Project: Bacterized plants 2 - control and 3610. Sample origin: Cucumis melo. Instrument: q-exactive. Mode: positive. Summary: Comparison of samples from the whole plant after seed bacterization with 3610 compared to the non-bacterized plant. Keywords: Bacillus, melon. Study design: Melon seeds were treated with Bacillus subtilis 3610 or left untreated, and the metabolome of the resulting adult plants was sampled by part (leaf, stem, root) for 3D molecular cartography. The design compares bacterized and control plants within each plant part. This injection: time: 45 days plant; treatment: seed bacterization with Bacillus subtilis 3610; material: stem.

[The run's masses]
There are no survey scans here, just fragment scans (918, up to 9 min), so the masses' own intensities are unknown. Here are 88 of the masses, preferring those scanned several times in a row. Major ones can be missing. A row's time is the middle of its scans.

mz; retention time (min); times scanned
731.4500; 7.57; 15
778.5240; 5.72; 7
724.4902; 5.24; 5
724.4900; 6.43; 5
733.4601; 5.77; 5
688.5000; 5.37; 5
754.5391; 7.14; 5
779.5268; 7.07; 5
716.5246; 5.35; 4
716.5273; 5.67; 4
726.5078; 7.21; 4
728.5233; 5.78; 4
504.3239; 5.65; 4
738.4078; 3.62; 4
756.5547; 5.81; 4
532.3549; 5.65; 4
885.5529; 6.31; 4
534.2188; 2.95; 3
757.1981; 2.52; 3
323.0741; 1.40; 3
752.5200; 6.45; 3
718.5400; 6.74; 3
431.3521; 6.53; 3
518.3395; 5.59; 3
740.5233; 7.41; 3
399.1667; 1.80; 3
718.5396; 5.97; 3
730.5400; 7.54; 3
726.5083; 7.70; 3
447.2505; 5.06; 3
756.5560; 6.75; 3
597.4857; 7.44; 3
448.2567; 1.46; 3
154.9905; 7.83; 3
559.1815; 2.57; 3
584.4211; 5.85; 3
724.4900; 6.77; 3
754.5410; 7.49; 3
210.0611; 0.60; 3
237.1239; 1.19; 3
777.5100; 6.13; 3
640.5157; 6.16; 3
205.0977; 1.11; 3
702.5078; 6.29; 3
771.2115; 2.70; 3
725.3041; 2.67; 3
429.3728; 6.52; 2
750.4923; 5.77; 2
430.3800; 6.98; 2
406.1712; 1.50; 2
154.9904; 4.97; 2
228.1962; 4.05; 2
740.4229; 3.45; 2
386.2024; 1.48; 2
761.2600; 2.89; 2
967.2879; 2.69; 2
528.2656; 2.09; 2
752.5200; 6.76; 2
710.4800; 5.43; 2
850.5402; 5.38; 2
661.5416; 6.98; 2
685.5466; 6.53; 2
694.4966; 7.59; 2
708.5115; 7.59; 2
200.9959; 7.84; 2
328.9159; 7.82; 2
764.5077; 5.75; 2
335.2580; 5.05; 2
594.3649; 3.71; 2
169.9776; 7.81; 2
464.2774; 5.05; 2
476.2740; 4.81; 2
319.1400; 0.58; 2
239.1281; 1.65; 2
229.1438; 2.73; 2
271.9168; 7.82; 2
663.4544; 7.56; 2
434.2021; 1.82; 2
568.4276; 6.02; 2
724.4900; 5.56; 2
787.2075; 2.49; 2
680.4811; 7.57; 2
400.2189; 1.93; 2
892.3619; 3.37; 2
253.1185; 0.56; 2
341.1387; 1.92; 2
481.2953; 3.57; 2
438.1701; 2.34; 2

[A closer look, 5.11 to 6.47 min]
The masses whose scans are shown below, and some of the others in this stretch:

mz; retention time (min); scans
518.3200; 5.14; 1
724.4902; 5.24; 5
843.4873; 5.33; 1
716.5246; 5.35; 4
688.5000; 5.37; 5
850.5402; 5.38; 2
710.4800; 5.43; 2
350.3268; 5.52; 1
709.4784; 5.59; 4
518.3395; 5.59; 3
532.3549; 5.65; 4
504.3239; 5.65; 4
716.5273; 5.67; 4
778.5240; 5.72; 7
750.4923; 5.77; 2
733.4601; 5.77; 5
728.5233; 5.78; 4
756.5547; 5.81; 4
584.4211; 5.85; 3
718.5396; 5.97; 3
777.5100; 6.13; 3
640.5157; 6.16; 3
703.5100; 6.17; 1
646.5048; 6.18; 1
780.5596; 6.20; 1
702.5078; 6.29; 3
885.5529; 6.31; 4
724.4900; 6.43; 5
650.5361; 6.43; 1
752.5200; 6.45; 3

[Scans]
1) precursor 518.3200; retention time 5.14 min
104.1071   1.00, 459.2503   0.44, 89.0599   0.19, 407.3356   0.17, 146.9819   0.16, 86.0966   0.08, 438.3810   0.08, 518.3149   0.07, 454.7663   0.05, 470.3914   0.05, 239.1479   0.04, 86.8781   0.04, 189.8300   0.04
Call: Probably LPC 16:0, C24H50NO7P, as [M+Na]+. (p = 0.70).
Peaks: 86.0966: C5H12N+; 104.1071: C5H14NO+; 146.9819: C2H5NaO4P+; 459.2503: C21H41NaO7P+ (loss of C3H9N)

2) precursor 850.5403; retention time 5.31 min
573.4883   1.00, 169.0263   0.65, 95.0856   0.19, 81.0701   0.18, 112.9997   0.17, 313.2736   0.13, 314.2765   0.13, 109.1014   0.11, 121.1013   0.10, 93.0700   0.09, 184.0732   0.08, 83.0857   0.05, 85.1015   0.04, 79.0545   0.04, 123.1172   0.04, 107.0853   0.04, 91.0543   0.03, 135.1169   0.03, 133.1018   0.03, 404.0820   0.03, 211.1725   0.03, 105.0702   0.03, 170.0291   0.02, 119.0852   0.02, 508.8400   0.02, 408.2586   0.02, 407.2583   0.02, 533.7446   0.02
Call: Low-mass fragments fit 121.1013 C9H13+, 109.1014 C8H13+, 95.0856 C7H11+, 93.0700 C7H9+, 81.0701 C6H9+.

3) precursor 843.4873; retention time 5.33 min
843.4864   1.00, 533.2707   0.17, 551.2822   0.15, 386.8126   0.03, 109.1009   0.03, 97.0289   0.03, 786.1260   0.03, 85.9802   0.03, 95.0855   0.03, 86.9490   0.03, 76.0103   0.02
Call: Low-mass fragments fit 109.1009 C8H13+, 97.0289 C5H5O2+, 95.0855 C7H11+.

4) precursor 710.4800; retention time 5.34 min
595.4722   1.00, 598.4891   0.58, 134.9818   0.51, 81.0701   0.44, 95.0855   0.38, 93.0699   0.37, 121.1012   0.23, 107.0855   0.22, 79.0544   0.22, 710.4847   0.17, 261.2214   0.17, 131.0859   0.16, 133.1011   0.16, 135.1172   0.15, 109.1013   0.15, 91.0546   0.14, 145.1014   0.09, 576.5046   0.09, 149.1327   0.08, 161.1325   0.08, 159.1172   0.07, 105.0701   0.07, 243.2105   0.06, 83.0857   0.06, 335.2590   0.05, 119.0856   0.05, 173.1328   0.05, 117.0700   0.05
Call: Low-mass fragments fit 161.1325 C12H17+, 159.1172 C12H15+, 149.1327 C11H17+, 145.1014 C11H13+, 135.1172 C10H15+, 133.1011 C10H13+, 131.0859 C10H11+, 121.1012 C9H13+, 119.0856 C9H11+, 109.1013 C8H13+, 107.0855 C8H11+, 105.0701 C8H9+, 95.0855 C7H11+, 93.0699 C7H9+, 91.0546 C7H7+, 83.0857 C6H11+, 81.0701 C6H9+, 79.0544 C6H7+.

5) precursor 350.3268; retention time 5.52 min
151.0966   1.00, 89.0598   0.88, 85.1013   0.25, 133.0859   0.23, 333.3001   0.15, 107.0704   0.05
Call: Tentatively 2-[2-(2-tridecoxyethoxy)ethoxy]ethanol, CCCCCCCCCCCCCOCCOCCOCCO or a related isomer (C19H40O4, [M+NH4]+). (p = 0.57).
Peaks: 85.1013: C6H13+; 107.0704: C4H11O3+; 151.0966: C6H15O4+; 333.3001: C19H41O4+ (loss of NH3)

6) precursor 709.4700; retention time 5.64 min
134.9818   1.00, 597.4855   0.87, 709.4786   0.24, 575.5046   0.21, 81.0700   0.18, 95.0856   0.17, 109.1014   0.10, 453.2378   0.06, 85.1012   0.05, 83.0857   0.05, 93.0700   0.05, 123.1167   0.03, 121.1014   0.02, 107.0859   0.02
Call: Low-mass fragments fit 109.1014 C8H13+, 95.0856 C7H11+, 93.0700 C7H9+, 85.1012 C6H13+, 83.0857 C6H11+, 81.0700 C6H9+.

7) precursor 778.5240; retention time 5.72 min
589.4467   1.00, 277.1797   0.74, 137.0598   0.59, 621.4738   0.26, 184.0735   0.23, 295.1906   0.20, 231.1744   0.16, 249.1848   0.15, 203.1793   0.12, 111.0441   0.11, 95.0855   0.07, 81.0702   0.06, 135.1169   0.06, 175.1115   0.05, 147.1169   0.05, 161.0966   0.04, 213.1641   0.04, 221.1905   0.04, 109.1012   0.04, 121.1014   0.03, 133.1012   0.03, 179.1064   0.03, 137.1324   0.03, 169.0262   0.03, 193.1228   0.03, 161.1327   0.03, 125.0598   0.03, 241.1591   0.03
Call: Low-mass fragments fit 135.1169 C10H15+, 111.0441 C6H7O2+, 95.0855 C7H11+, 81.0702 C6H9+.

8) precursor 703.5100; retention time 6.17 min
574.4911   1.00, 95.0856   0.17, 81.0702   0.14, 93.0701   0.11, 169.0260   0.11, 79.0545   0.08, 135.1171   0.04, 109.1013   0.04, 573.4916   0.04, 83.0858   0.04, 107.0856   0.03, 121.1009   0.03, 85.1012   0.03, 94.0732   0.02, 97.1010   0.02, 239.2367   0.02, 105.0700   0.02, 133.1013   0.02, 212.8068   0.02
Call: Ion formula C38H73NO8P+; adduct and structure open. The selected precursor is its M+1 isotope peak.

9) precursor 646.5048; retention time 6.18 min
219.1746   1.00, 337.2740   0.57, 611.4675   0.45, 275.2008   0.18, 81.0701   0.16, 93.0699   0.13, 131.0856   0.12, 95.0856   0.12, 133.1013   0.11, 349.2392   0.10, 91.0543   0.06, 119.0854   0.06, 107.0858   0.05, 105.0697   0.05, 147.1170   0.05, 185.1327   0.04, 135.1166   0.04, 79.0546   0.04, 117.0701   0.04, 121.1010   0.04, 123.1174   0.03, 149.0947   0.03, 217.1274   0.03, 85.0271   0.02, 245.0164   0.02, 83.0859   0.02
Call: Tentative composition C39H68NO6+.
Peaks: 79.0546: C6H7+; 81.0701: C6H9+; 91.0543: C7H7+; 93.0699: C7H9+; 95.0856: C7H11+; 105.0697: C8H9+; 107.0858: C8H11+; 119.0854: C9H11+; 131.0856: C10H11+; 133.1013: C10H13+; 135.1166: C10H15+; 147.1170: C11H15+; 185.1327: C14H17+; 219.1746: C15H23O+; 275.2008: C18H27O2+; 337.2740: C21H37O3+; 349.2392: C24H31NO+•; 611.4675: C39H63O5+ (loss of H2O + NH3)

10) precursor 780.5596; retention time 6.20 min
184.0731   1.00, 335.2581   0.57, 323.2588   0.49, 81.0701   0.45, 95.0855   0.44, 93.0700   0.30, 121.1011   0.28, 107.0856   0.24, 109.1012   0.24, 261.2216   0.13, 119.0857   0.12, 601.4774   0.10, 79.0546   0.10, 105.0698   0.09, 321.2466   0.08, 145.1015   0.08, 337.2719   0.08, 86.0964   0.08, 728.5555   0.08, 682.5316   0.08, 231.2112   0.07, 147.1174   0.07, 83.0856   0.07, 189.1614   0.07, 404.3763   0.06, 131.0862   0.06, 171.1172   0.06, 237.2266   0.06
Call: Low-mass fragments fit 171.1172 C13H15+, 147.1174 C11H15+, 145.1015 C11H13+, 131.0862 C10H11+, 121.1011 C9H13+, 119.0857 C9H11+, 109.1012 C8H13+, 107.0856 C8H11+, 105.0698 C8H9+, 95.0855 C7H11+, 93.0700 C7H9+, 86.0964 C5H12N+, 83.0856 C6H11+, 81.0701 C6H9+, 79.0546 C6H7+.

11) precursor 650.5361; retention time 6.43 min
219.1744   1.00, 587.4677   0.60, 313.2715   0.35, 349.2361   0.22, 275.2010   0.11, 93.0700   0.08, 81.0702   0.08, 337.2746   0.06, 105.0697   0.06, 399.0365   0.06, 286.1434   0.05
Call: Tentative composition C39H72NO6+.
Peaks: 81.0702: C6H9+; 93.0700: C7H9+; 105.0697: C8H9+; 219.1744: C15H23O+; 275.2010: C18H27O2+; 286.1434: C17H20NO3+; 337.2746: C21H37O3+; 587.4677: C37H63O5+

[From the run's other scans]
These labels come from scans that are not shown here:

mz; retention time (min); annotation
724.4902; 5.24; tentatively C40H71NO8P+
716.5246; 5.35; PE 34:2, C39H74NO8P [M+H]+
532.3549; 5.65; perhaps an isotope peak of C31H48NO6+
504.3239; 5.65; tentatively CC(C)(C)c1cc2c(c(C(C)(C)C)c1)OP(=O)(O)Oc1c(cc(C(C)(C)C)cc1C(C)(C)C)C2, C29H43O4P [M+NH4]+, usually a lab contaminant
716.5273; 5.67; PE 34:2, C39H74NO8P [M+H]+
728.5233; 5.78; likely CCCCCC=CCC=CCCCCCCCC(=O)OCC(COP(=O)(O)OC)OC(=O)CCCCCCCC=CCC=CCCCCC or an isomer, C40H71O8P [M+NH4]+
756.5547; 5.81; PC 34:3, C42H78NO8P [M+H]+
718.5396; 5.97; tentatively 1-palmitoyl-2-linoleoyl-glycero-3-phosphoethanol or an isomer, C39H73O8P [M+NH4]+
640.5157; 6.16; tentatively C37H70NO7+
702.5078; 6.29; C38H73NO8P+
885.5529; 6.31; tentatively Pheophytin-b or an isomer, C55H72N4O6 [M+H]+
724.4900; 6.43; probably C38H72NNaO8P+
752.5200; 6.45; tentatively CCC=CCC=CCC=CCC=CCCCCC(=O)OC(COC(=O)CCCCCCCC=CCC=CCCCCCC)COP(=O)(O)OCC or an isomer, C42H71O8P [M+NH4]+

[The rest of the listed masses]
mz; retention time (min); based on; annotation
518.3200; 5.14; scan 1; likely LPC 16:0, C24H50NO7P [M+Na]+
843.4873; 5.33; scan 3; unknown
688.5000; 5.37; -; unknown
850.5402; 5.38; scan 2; unknown
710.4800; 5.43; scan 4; unknown
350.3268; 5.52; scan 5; tentatively 2-[2-(2-tridecoxyethoxy)ethoxy]ethanol or an isomer, C19H40O4 [M+NH4]+, usually a lab contaminant
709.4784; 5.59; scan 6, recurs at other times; unknown (perhaps background, or a peak's tail)
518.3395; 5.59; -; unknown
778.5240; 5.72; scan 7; unknown
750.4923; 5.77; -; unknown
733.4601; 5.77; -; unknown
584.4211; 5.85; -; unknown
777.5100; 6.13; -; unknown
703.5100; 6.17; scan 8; perhaps an isotope peak of C38H73NO8P+
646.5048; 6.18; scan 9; tentatively C39H68NO6+
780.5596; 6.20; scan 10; unknown
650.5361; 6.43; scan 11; tentatively C39H72NO6+